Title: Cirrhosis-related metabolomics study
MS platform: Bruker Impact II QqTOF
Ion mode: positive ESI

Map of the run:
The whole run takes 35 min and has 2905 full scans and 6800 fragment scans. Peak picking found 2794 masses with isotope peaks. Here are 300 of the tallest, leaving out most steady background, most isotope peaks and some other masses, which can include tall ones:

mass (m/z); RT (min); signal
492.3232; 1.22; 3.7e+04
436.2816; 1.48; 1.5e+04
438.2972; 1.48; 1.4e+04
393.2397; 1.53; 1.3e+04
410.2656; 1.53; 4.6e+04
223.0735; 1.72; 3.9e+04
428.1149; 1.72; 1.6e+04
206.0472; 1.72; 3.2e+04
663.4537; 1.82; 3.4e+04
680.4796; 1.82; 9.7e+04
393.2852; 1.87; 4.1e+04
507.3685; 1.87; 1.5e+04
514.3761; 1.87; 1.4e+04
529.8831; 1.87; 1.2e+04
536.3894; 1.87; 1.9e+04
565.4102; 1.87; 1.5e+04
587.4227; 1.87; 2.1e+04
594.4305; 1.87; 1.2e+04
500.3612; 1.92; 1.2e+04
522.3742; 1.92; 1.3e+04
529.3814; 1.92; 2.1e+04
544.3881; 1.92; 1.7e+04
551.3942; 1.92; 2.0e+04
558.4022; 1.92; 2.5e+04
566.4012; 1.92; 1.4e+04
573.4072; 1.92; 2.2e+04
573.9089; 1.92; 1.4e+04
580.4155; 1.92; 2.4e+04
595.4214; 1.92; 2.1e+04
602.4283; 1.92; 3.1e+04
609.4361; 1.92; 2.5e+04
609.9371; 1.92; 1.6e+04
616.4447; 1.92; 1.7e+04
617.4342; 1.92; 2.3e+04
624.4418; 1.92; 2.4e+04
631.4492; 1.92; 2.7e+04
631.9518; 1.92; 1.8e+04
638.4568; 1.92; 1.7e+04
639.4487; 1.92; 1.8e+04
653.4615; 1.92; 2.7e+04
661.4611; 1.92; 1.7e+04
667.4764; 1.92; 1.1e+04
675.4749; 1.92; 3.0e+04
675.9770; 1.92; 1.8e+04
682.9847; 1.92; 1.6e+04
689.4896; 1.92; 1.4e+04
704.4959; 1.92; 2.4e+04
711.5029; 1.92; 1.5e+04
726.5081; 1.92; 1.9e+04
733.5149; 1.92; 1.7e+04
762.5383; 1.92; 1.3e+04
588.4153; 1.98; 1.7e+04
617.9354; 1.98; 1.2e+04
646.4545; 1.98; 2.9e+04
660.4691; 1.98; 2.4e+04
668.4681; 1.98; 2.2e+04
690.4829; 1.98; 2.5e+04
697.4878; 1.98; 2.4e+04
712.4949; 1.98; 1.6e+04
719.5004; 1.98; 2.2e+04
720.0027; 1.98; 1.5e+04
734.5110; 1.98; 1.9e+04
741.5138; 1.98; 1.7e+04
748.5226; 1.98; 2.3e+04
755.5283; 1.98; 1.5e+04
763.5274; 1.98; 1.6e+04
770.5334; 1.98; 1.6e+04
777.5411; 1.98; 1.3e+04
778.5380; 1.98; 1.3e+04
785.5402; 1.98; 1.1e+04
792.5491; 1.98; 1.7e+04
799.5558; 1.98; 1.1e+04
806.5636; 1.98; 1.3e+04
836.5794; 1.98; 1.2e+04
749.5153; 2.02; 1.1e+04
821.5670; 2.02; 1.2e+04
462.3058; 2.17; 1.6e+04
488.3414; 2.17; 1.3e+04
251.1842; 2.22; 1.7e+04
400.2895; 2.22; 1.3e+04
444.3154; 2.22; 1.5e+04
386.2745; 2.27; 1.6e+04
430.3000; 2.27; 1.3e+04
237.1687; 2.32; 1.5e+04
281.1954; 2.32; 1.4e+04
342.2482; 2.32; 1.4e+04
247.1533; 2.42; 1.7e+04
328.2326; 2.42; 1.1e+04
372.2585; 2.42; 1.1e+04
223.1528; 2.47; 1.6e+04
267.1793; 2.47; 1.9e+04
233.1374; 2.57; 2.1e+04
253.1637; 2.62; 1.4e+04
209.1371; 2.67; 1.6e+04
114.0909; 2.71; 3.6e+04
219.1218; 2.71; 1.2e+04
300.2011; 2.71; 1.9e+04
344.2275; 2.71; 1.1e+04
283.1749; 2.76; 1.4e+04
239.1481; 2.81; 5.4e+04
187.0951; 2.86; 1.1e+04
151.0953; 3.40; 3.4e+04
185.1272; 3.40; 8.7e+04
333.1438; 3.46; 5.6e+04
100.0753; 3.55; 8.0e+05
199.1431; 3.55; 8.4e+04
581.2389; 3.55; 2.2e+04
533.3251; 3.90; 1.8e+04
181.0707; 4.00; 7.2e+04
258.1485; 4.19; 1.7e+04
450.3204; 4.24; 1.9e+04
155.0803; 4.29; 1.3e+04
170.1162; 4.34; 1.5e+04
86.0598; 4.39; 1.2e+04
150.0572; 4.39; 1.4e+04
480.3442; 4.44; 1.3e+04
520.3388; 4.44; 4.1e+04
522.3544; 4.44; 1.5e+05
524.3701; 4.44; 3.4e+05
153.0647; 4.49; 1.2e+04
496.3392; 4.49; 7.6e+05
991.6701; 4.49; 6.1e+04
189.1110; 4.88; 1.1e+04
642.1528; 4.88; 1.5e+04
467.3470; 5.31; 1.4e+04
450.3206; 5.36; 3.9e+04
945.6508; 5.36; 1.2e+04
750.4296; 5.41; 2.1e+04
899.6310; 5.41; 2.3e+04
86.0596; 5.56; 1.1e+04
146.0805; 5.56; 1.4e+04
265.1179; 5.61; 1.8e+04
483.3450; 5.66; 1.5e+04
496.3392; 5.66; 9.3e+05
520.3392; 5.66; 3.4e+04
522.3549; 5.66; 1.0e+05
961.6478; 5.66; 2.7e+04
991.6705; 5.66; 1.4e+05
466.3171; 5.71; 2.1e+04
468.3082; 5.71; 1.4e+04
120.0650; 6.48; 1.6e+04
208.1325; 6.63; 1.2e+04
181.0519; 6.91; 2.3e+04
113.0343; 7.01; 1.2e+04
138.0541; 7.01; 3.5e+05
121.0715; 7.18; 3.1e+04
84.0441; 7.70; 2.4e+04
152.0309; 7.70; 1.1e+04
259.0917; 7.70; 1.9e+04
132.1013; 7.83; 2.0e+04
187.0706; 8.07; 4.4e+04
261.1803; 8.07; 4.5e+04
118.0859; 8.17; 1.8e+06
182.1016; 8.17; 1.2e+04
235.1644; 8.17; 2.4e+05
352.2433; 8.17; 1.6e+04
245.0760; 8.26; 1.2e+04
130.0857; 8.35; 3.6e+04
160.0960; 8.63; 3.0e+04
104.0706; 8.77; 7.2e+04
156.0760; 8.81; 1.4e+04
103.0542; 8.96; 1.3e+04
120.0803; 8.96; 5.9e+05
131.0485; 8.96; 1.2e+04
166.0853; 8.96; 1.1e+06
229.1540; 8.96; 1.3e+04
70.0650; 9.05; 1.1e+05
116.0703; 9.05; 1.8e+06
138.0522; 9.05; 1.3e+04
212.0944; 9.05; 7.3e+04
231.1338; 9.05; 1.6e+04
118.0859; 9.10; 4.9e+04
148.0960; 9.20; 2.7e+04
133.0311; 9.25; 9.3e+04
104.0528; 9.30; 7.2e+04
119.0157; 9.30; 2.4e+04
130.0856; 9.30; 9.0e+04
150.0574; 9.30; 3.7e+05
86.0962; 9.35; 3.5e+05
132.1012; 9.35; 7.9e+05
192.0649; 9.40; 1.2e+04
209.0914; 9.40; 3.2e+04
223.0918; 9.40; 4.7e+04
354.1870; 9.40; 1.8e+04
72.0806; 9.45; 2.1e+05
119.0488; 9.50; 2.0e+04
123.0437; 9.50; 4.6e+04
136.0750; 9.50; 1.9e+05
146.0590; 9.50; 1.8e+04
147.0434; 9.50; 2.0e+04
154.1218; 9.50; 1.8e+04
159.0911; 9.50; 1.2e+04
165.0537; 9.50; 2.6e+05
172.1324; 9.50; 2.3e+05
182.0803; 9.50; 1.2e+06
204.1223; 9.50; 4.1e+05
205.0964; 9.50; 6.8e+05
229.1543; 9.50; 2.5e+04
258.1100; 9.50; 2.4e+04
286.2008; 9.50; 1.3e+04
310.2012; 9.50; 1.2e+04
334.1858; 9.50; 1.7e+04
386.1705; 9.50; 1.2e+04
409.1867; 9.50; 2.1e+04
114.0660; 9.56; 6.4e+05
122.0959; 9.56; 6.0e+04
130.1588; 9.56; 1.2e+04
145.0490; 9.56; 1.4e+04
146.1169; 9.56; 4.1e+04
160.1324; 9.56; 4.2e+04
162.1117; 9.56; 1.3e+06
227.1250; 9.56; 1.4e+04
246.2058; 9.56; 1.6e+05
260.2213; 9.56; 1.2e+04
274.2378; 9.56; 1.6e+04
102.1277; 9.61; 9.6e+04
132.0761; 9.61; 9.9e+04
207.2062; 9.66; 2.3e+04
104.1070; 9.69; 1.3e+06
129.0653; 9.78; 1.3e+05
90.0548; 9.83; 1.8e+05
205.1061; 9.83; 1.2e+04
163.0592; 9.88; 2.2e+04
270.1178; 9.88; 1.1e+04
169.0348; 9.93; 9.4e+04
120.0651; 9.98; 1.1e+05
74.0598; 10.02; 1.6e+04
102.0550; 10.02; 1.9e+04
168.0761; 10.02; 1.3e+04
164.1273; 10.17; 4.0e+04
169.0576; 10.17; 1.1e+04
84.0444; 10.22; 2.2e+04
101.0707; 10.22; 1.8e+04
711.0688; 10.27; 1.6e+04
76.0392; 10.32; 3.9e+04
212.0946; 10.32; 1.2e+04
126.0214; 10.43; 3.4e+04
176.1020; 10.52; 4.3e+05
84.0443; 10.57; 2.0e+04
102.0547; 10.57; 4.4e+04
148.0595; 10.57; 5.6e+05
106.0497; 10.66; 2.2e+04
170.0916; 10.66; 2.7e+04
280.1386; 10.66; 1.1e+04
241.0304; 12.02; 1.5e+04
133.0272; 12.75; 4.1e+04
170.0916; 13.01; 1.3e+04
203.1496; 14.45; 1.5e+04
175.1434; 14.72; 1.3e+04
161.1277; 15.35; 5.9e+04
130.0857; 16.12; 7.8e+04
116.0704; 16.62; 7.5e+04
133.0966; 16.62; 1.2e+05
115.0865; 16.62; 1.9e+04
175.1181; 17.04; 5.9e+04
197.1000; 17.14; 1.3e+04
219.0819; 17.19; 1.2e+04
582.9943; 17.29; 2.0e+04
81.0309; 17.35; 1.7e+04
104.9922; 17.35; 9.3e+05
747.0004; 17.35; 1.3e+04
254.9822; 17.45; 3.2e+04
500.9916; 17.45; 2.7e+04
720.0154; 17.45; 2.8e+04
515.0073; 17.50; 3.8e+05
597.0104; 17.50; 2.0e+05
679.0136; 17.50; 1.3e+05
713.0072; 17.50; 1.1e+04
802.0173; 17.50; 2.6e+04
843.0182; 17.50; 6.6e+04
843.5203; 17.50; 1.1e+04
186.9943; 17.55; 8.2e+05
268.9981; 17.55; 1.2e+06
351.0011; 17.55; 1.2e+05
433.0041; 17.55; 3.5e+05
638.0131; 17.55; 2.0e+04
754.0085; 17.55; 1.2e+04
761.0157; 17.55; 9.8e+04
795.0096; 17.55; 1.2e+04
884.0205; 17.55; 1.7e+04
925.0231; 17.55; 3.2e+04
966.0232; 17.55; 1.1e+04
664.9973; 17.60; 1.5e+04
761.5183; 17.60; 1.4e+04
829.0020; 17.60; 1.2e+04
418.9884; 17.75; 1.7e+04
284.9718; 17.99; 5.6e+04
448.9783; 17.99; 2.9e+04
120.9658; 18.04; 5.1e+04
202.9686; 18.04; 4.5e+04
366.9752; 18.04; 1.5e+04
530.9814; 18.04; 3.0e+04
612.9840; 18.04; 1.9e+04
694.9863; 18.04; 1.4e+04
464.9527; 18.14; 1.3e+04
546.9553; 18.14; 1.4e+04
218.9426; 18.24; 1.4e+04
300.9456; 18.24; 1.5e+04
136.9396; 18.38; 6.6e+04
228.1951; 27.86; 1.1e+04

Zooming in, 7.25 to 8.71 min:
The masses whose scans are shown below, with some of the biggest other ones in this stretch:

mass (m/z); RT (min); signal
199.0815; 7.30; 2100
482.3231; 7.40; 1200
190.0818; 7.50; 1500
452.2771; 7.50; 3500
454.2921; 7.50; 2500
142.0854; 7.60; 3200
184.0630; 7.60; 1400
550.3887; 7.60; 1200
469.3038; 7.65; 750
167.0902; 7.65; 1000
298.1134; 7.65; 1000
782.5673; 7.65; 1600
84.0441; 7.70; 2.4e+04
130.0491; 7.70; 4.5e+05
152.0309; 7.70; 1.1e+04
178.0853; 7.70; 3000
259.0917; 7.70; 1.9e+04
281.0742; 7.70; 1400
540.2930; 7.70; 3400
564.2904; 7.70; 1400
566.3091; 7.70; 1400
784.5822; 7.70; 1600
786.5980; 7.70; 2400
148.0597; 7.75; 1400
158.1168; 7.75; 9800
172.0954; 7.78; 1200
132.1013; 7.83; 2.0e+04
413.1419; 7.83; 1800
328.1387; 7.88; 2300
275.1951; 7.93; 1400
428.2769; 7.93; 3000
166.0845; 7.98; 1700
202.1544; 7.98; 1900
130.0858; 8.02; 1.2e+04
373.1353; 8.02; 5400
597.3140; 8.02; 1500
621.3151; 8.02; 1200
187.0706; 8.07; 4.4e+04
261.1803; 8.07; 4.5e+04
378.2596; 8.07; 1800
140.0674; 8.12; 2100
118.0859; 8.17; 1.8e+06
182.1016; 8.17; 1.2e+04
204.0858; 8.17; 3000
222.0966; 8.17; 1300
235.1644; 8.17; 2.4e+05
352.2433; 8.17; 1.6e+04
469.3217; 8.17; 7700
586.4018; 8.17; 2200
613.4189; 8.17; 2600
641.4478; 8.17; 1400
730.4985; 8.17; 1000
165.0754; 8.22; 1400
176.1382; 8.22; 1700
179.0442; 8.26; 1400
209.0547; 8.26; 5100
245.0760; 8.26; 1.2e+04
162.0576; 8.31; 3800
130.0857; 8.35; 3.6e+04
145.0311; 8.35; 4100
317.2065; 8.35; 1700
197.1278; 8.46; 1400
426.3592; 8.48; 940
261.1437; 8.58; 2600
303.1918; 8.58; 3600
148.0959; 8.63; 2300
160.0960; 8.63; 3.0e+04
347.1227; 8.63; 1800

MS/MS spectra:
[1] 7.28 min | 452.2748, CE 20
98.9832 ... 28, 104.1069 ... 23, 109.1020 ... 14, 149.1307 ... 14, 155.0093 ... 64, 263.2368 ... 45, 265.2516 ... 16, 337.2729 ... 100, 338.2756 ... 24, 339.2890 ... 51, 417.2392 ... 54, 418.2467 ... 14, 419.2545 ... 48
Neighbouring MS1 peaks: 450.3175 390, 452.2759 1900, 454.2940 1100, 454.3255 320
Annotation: Best ion formula, uncertain: C21H43NO7P+. Confidence 0.65.
Fragment ions:
  417.2392: C21H38O6P+
  265.2516: C18H33O+
  263.2368: C18H31O+
  155.0093: C3H8O5P+
  149.1307: C11H17+
  109.1020: C8H13+
  98.9832: H4O4P+

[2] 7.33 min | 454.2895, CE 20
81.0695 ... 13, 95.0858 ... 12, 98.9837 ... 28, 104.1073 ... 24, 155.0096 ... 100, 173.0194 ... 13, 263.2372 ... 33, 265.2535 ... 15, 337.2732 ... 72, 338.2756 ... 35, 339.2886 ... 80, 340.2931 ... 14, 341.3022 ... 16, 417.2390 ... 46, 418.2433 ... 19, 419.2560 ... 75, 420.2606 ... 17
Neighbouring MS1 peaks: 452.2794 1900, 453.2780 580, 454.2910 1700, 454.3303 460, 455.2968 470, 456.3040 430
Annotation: Best ion formula, uncertain: C21H45NO7P+. A better scan would help confirm this. Confidence 0.88.
Fragment ions:
  419.2560: C21H40O6P+
  265.2535: C18H33O+
  263.2372: C18H31O+
  173.0194: C3H10O6P+
  155.0096: C3H8O5P+
  98.9837: H4O4P+
  95.0858: C7H11+
  81.0695: C6H9+

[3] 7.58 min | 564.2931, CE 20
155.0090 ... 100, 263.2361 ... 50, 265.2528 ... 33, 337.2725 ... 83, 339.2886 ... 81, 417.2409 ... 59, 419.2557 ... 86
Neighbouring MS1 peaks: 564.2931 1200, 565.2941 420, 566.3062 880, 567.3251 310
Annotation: Ion formula C26H47NO10P+; adduct and structure open. Confidence 0.91.
Fragment ions:
  419.2557: C21H40O6P+
  417.2409: C21H38O6P+
  339.2886: C21H39O3+
  337.2725: C21H37O3+
  265.2528: C18H33O+
  263.2361: C18H31O+
  155.0090: C3H8O5P+

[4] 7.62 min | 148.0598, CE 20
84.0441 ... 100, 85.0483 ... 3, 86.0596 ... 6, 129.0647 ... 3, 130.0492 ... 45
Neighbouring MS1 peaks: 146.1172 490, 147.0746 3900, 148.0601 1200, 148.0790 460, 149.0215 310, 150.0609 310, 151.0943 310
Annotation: C5H10NO4+; most likely C5H9NO4 as [M+H]+. No structure assigned. Confidence 0.77.
Fragment ions:
  130.0492: C5H8NO3+
  86.0596: C4H8NO+
  84.0441: C4H6NO+
Chance of each structure for C5H9NO4 [M+H]+:
  glutamic acid, NC(CCC(=O)O)C(=O)O 0.42
  4-Hydroxyglutamate semialdehyde, NC(CC(O)C=O)C(=O)O 0.09
  other 0.49

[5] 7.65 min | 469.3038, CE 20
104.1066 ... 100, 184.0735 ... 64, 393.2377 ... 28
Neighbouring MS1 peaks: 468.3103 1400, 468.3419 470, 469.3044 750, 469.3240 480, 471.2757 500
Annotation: Best ion formula, uncertain: C21H46N2O7P+. This ion alone may not settle the call. Confidence 0.72.
Fragment ions:
  393.2377: C19H38O6P+
  104.1066: C5H14NO+

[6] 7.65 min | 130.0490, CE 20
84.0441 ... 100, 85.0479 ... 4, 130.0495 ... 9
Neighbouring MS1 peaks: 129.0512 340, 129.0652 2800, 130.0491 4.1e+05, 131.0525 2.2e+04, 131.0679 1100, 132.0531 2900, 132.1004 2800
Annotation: Ion formula C5H8NO3+; adduct and structure open. May be an in-source fragment. Confidence 1.00.
Fragment ions:
  130.0495: C5H8NO3+ (precursor)
  84.0441: C4H6NO+

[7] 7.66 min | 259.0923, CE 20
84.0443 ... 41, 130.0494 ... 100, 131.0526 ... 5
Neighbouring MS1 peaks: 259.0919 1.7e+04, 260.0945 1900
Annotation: Appears at about the same time as scan 6, and the two masses fit one molecule, C5H7NO3, as [M+H]+ there and [2M+H]+ here. So this ion is probably C10H15N2O6+.
Fragment ions:
  130.0494: C5H8NO3+
  84.0443: C4H6NO+

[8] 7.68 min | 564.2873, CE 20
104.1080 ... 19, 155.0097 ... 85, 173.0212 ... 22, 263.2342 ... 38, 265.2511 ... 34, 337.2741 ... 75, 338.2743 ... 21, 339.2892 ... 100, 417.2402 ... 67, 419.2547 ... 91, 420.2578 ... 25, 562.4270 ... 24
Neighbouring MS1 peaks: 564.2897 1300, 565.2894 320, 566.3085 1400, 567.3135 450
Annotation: [M+H]+ of C26H46NO10P; a weak lead is CCCCCC=CCC=CCCCCCCCC(=O)OCC(O)COP(=O)(O)OCC(NC(C)=O)C(=O)O or something close to it. A better scan would help confirm this. Confidence 0.54.
Fragment ions:
  419.2547: C21H40O6P+
  417.2402: C21H38O6P+
  339.2892: C21H39O3+
  337.2741: C21H37O3+
  265.2511: C18H33O+
  263.2342: C18H31O+
  155.0097: C3H8O5P+
  104.1080: C5H14NO+

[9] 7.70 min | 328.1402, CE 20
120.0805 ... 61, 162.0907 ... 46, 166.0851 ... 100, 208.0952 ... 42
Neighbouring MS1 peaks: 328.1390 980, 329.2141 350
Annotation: C15H22NO7+; most likely C15H21NO7 as [M+H]+. No structure assigned. Confidence 0.99. Class: Carboxylic acids and derivatives.
Fragment ions:
  208.0952: C11H14NO3+
  166.0851: C9H12NO2+
  162.0907: C10H12NO+
  120.0805: C8H10N+
Chance of each structure for C15H21NO7 [M+H]+:
  O=C(O)C(Cc1ccccc1)NC1OC(CO)C(O)C(O)C1O (in silico) 0.20
  other 0.80

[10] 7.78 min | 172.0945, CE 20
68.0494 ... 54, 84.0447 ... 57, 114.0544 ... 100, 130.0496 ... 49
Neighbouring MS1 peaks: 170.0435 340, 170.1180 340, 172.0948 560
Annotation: C8H14NO3+; most likely C8H13NO3 as [M+H]+. No structure assigned. Confidence 0.97.
Fragment ions:
  130.0496: C5H8NO3+
  114.0544: C5H8NO2+
  84.0447: C4H6NO+
  68.0494: C4H6N+
Chance of each structure for C8H13NO3 [M+H]+:
  CC(=O)CC1CCC(C(=O)O)N1 (in silico) 0.18
  other 0.82

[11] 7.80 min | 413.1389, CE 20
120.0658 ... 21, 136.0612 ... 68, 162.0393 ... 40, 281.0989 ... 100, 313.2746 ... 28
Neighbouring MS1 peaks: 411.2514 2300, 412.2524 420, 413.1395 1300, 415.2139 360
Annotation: [M+H]+ of C15H20N6O8, probably N6-Threonylcarbamoyladenosine, CC(O)C(NC(=O)Nc1ncnc2c1ncn2C1OC(CO)C(O)C1O)C(=O)O. Confidence 0.75.
Fragment ions:
  281.0989: C10H13N6O4+
  120.0658: C4H10NO3+
Chance of each structure for C15H20N6O8 [M+H]+:
  N6-Threonylcarbamoyladenosine, CC(O)C(NC(=O)Nc1ncnc2c1ncn2C1OC(CO)C(O)C1O)C(=O)O 0.75
  other 0.25

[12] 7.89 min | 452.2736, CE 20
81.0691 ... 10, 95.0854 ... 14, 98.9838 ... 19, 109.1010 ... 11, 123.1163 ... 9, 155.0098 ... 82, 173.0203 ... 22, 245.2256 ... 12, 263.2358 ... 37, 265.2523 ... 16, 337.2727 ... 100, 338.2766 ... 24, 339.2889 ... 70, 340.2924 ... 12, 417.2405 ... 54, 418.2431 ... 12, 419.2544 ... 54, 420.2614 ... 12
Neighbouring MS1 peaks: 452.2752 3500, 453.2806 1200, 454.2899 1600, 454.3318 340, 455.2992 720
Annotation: Best ion formula, uncertain: C21H43NO7P+. Confidence 0.73. Class: Glycerophospholipids.
Fragment ions:
  417.2405: C21H38O6P+
  265.2523: C18H33O+
  263.2358: C18H31O+
  245.2256: C18H29+
  173.0203: C3H10O6P+
  155.0098: C3H8O5P+
  123.1163: C9H15+
  109.1010: C8H13+
  98.9838: H4O4P+
  95.0854: C7H11+
  81.0691: C6H9+

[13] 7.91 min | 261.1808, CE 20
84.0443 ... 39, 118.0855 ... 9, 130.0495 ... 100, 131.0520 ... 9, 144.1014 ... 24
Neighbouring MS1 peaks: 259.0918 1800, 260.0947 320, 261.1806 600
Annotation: Best ion formula, uncertain: C12H25N2O4+. Confidence 0.84.
Fragment ions:
  144.1014: C7H14NO2+
  130.0495: C5H8NO3+
  118.0855: C5H12NO2+
  84.0443: C4H6NO+

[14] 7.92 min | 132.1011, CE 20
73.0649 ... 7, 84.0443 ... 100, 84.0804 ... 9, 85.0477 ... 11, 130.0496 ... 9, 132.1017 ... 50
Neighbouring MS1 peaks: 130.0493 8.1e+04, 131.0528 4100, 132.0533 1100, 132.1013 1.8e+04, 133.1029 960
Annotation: Ion formula C6H14NO2+; adduct and structure open. A better scan would help confirm this. Confidence 0.90.
Fragment ions:
  132.1017: C6H14NO2+ (precursor)
  84.0804: C5H10N+
  84.0443: C4H6NO+
  73.0649: C4H9O+
Chance of each structure:
  Ethyl crotonate, CC=CC(=O)OCC as [M+NH4]+ 0.21
  5,6-dimethyl-1,3-oxazinan-4-ol, CC1OCNC(O)C1C as [M+H]+ 0.03
  other 0.76

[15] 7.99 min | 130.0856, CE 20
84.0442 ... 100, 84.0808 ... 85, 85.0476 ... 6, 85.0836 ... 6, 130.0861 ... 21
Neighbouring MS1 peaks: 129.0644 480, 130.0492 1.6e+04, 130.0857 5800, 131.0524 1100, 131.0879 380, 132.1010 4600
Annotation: Tentatively Pipecolic acid, O=C(O)C1CCCCN1 (C6H11NO2, [M+H]+). Confidence 0.70. The spectrum may be mixed.
Fragment ions:
  130.0861: C6H12NO2+ (precursor)
  84.0808: C5H10N+
  84.0442: C4H6NO+
Chance of each structure for C6H11NO2 [M+H]+:
  Pipecolic acid, O=C(O)C1CCCCN1 0.70
  other 0.30

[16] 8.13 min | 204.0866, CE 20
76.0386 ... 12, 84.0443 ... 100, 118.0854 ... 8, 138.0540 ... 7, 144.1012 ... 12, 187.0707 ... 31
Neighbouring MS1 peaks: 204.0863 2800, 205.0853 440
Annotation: Best ion formula, uncertain: C8H14NO5+. This ion alone may not settle the call. Confidence 0.86.
Fragment ions:
  138.0540: C7H8NO2+
  118.0854: C5H12NO2+
  84.0443: C4H6NO+
  76.0386: C2H6NO2+

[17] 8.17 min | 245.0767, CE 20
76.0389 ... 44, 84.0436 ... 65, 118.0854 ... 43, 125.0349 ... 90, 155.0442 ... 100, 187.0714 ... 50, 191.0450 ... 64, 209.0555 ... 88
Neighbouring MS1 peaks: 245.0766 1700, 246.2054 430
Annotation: [M+H]+ of C9H12N2O6, probably Pseudouridine, O=c1[nH]cc(C2OC(CO)C(O)C2O)c(=O)[nH]1. Confidence 0.86.
Fragment ions:
  209.0555: C9H9N2O4+
  191.0450: C9H7N2O3+
  187.0714: C7H11N2O4+
  155.0442: C6H7N2O3+
  125.0349: C5H5N2O2+
  84.0436: C4H6NO+
  76.0389: C2H6NO2+
Chance of each structure for C9H12N2O6 [M+H]+:
  Pseudouridine, O=c1[nH]cc(C2OC(CO)C(O)C2O)c(=O)[nH]1 0.86
  5-(3,4,5-trihydroxyoxan-2-yl)-1H-pyrimidine-2,4-dione, O=c1[nH]cc(C2OCC(O)C(O)C2O)c(=O)[nH]1 0.04
  other 0.10

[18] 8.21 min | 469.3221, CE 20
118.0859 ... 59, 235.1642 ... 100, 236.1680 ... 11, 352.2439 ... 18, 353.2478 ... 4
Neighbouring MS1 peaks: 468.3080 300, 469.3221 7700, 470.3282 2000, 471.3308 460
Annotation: Best ion formula, uncertain: C20H45N4O8+. Confidence 0.65.
Fragment ions:
  352.2439: C15H34N3O6+
  235.1642: C10H23N2O4+
  118.0859: C5H12NO2+

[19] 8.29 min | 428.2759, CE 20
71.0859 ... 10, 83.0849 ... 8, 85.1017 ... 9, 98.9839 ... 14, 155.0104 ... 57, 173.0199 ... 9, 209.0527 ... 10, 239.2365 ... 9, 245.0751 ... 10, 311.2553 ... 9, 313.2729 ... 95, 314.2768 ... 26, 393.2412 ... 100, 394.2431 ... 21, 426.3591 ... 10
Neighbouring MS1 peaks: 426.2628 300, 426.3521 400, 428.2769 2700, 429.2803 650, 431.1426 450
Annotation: Likely the lipid LPA 16:0 (C19H39O7P, [M+NH4]+). Confidence 0.75.
Fragment ions:
  393.2412: C19H38O6P+
  245.0751: C7H18O7P+
  239.2365: C16H31O+
  173.0199: C3H10O6P+
  155.0104: C3H8O5P+
  98.9839: H4O4P+
  85.1017: C6H13+
  83.0849: C6H11+
  71.0859: C5H11+

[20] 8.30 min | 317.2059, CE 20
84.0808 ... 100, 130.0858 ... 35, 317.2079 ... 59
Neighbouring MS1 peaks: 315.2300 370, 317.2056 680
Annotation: C15H29N2O5+; most likely C15H28N2O5 as [M+H]+. No structure assigned. Confidence 0.72. Class: Carboxylic acids and derivatives.
Fragment ions:
  317.2079: C15H29N2O5+ (precursor)
  130.0858: C6H12NO2+
  84.0808: C5H10N+
Chance of each structure for C15H28N2O5 [M+H]+:
  9-[[(5S)-5-amino-5-carboxypentyl]amino]-9-oxononanoic acid, NC(CCCCNC(=O)CCCCCCCC(=O)O)C(=O)O 0.10
  9-[[(1S)-5-amino-1-carboxypentyl]amino]-9-oxononanoic acid, NCCCCC(NC(=O)CCCCCCCC(=O)O)C(=O)O (in silico) 0.03
  other 0.87

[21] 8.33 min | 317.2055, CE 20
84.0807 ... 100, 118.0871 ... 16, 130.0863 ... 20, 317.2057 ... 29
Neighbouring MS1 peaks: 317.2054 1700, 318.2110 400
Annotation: C15H29N2O5+; most likely C15H28N2O5 as [M+H]+. No structure assigned. Confidence 0.72.
Fragment ions:
  317.2057: C15H29N2O5+ (precursor)
  130.0863: C6H12NO2+
  118.0871: C5H12NO2+
  84.0807: C5H10N+
Chance of each structure for C15H28N2O5 [M+H]+:
  9-[[(5S)-5-amino-5-carboxypentyl]amino]-9-oxononanoic acid, NC(CCCCNC(=O)CCCCCCCC(=O)O)C(=O)O 0.10
  9-[[(1S)-5-amino-1-carboxypentyl]amino]-9-oxononanoic acid, NCCCCC(NC(=O)CCCCCCCC(=O)O)C(=O)O (in silico) 0.03
  other 0.87

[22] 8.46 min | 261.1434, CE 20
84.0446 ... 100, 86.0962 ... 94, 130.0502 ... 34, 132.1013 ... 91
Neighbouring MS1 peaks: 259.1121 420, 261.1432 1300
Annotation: C11H21N2O5+; most likely C11H20N2O5 as [M+H]+. No structure assigned. Confidence 0.99.
Fragment ions:
  132.1013: C6H14NO2+
  130.0502: C5H8NO3+
  86.0962: C5H12N+
  84.0446: C4H6NO+
Chance of each structure for C11H20N2O5 [M+H]+:
  gamma-Glutamylleucine, CC(C)CC(NC(=O)CCC(N)C(=O)O)C(=O)O 0.12
  gamma-Glu-Ile, CCC(C)C(NC(=O)CCC(N)C(=O)O)C(=O)O 0.05
  other 0.83

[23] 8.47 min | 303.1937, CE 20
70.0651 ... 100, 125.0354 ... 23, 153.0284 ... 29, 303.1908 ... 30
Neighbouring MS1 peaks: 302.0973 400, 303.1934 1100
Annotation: C14H27N2O5+; most likely C14H26N2O5 as [M+H]+. No structure assigned. A better scan would help confirm this. Confidence 0.91.
Fragment ions:
  303.1908: C14H27N2O5+ (precursor)
  153.0284: C6H5N2O3+
  125.0354: C5H5N2O2+
  70.0651: C4H8N+
Chance of each structure for C14H26N2O5 [M+H]+:
  9-[[(1S)-4-amino-1-carboxybutyl]amino]-9-oxononanoic acid, NCCCC(NC(=O)CCCCCCCC(=O)O)C(=O)O 0.47
  other 0.53

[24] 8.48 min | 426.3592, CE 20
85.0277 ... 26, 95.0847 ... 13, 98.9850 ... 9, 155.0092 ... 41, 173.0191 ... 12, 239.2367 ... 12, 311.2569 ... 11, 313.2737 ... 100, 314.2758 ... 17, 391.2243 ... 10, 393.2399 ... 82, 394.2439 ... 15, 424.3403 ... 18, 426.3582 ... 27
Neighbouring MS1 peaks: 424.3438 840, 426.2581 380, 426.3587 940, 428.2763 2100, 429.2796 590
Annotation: Best ion formula, uncertain: C25H48NO4+. A better scan would help confirm this.

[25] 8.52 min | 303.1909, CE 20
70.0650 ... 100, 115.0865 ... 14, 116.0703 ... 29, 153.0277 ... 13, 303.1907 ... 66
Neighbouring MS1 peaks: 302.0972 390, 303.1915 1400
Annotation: Tentatively 9-[[(1S)-4-amino-1-carboxybutyl]amino]-9-oxononanoic acid, NCCCC(NC(=O)CCCCCCCC(=O)O)C(=O)O (C14H26N2O5, [M+H]+). Confidence 0.53. Class: Carboxylic acids and derivatives.
Fragment ions:
  303.1907: C14H27N2O5+ (precursor)
  153.0277: C6H5N2O3+
  116.0703: C5H10NO2+
  115.0865: C5H11N2O+
  70.0650: C4H8N+
Chance of each structure for C14H26N2O5 [M+H]+:
  9-[[(1S)-4-amino-1-carboxybutyl]amino]-9-oxononanoic acid, NCCCC(NC(=O)CCCCCCCC(=O)O)C(=O)O 0.53
  other 0.47

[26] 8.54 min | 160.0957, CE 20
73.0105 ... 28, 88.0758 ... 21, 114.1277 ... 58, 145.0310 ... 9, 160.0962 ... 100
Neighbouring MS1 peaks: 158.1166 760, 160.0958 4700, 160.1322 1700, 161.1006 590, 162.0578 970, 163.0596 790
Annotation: Ion formula C7H14NO3+; adduct and structure open. A better scan would help confirm this.

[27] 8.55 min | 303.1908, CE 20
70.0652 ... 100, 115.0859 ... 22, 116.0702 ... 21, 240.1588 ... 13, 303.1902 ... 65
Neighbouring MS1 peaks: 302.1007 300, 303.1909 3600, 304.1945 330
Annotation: Tentatively 9-[[(1S)-4-amino-1-carboxybutyl]amino]-9-oxononanoic acid, NCCCC(NC(=O)CCCCCCCC(=O)O)C(=O)O (C14H26N2O5, [M+H]+). Confidence 0.53.
Fragment ions:
  303.1902: C14H27N2O5+ (precursor)
  240.1588: C13H22NO3+
  116.0702: C5H10NO2+
  115.0859: C5H11N2O+
  70.0652: C4H8N+
Chance of each structure for C14H26N2O5 [M+H]+:
  9-[[(1S)-4-amino-1-carboxybutyl]amino]-9-oxononanoic acid, NCCCC(NC(=O)CCCCCCCC(=O)O)C(=O)O 0.53
  other 0.47

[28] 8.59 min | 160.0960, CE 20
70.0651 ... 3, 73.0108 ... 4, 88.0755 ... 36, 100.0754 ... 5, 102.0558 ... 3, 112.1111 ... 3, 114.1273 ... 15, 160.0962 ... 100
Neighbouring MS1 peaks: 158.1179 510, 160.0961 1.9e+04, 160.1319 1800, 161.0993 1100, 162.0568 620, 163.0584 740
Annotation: C7H14NO3+; most likely C7H13NO3 as [M+H]+. No structure assigned. Confidence 0.75.
Fragment ions:
  160.0962: C7H14NO3+ (precursor)
  102.0558: C4H8NO2+
  100.0754: C5H10NO+
  88.0755: C4H10NO+
  70.0651: C4H8N+

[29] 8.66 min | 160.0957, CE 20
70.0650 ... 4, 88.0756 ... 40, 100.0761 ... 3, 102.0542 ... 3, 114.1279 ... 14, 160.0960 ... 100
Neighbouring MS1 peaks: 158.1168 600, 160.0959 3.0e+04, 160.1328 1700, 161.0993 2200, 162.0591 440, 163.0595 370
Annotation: C7H14NO3+; most likely C7H13NO3 as [M+H]+. No structure assigned. Confidence 0.75.
Fragment ions:
  160.0960: C7H14NO3+ (precursor)
  102.0542: C4H8NO2+
  100.0761: C5H10NO+
  88.0756: C4H10NO+
  70.0650: C4H8N+

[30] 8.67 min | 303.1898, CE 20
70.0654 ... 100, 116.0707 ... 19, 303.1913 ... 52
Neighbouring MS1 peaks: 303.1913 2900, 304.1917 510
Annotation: Tentatively 9-[[(1S)-4-amino-1-carboxybutyl]amino]-9-oxononanoic acid, NCCCC(NC(=O)CCCCCCCC(=O)O)C(=O)O (C14H26N2O5, [M+H]+). Confidence 0.53. Class: Carboxylic acids and derivatives.
Fragment ions:
  303.1913: C14H27N2O5+ (precursor)
  116.0707: C5H10NO2+
  70.0654: C4H8N+
Chance of each structure for C14H26N2O5 [M+H]+:
  9-[[(1S)-4-amino-1-carboxybutyl]amino]-9-oxononanoic acid, NCCCC(NC(=O)CCCCCCCC(=O)O)C(=O)O 0.53
  other 0.47

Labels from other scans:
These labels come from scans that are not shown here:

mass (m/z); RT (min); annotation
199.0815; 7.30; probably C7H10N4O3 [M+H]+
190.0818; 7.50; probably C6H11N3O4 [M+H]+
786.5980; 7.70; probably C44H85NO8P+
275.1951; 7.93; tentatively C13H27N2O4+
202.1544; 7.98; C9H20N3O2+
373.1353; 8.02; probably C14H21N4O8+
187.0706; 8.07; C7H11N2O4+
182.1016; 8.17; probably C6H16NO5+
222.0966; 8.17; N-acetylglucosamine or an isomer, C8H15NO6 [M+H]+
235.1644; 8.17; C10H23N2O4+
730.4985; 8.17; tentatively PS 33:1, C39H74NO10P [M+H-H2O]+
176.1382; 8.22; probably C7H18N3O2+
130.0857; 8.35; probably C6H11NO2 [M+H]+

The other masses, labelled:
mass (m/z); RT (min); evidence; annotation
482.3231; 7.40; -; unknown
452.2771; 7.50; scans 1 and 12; tentatively C21H43NO7P+
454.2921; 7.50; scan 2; tentatively C21H45NO7P+
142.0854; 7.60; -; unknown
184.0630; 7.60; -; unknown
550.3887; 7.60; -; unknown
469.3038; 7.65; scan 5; tentatively C21H46N2O7P+
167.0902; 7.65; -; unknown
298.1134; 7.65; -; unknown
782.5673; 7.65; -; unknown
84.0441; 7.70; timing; probably an in-source fragment of the molecule that gives 130.0491 (C5H7NO3)
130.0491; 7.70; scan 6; C5H8NO3+, which with 152.0309, 259.0917, 281.0742 and 84.0441 fits [M+H]+ of C5H7NO3
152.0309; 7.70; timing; probably [M+Na]+ of the molecule that gives 130.0491 (C5H7NO3)
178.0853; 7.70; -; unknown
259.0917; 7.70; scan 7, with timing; probably [2M+H]+ of the molecule that gives 130.0491 (C5H7NO3)
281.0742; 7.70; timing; probably [2M+Na]+ of the molecule that gives 130.0491 (C5H7NO3)
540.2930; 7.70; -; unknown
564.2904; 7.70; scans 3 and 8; tentatively CCCCCC=CCC=CCCCCCCCC(=O)OCC(O)COP(=O)(O)OCC(NC(C)=O)C(=O)O or an isomer, C26H46NO10P [M+H]+
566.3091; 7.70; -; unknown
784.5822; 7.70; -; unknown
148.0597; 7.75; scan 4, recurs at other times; probably C5H9NO4 [M+H]+ (perhaps background, or a peak's tail)
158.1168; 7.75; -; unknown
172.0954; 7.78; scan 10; probably C8H13NO3 [M+H]+
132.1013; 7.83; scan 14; probably C6H14NO2+
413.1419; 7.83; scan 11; likely N6-Threonylcarbamoyladenosine, C15H20N6O8 [M+H]+
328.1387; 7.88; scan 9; probably C15H21NO7 [M+H]+
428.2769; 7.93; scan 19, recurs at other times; likely LPA 16:0, C19H39O7P [M+NH4]+ (perhaps background, or a peak's tail)
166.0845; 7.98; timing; probably an in-source fragment of the molecule that gives 328.1387 (C15H21NO7)
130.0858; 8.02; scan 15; tentatively Pipecolic acid, C6H11NO2 [M+H]+ (the spectrum may be mixed)
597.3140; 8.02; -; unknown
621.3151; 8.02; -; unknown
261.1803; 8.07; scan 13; tentatively C12H25N2O4+
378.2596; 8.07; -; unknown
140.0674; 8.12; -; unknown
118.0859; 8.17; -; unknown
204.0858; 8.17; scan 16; tentatively C8H14NO5+
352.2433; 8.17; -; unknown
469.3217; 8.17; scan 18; tentatively C20H45N4O8+
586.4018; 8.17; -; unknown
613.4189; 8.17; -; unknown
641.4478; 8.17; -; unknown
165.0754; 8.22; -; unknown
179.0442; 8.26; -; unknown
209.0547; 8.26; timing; probably [M+H-2H2O]+ of the molecule that gives 245.0760 (likely Pseudouridine)
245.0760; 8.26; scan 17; likely Pseudouridine, C9H12N2O6 [M+H]+
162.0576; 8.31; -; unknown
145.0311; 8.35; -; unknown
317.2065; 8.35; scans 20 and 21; probably C15H28N2O5 [M+H]+
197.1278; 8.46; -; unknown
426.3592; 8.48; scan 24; tentatively C25H48NO4+
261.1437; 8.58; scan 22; probably C11H20N2O5 [M+H]+
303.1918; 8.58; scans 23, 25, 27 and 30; tentatively 9-[[(1S)-4-amino-1-carboxybutyl]amino]-9-oxononanoic acid, C14H26N2O5 [M+H]+
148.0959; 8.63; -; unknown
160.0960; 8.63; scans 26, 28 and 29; probably C7H13NO3 [M+H]+
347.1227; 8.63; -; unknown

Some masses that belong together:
- At 7.70 min, 5 masses probably come from one molecule, C5H7NO3: 130.0491 [M+H]+, 152.0309 [M+Na]+, 259.0917 [2M+H]+, 281.0742 [2M+Na]+ and 84.0441 fragment.
- At 7.88 min, 2 masses probably come from one molecule, C15H21NO7: 328.1387 [M+H]+ and 166.0845 fragment.
- At 8.26 min, 2 masses probably come from one molecule, likely Pseudouridine (C9H12N2O6): 245.0760 [M+H]+ and 209.0547 [M+H-2H2O]+.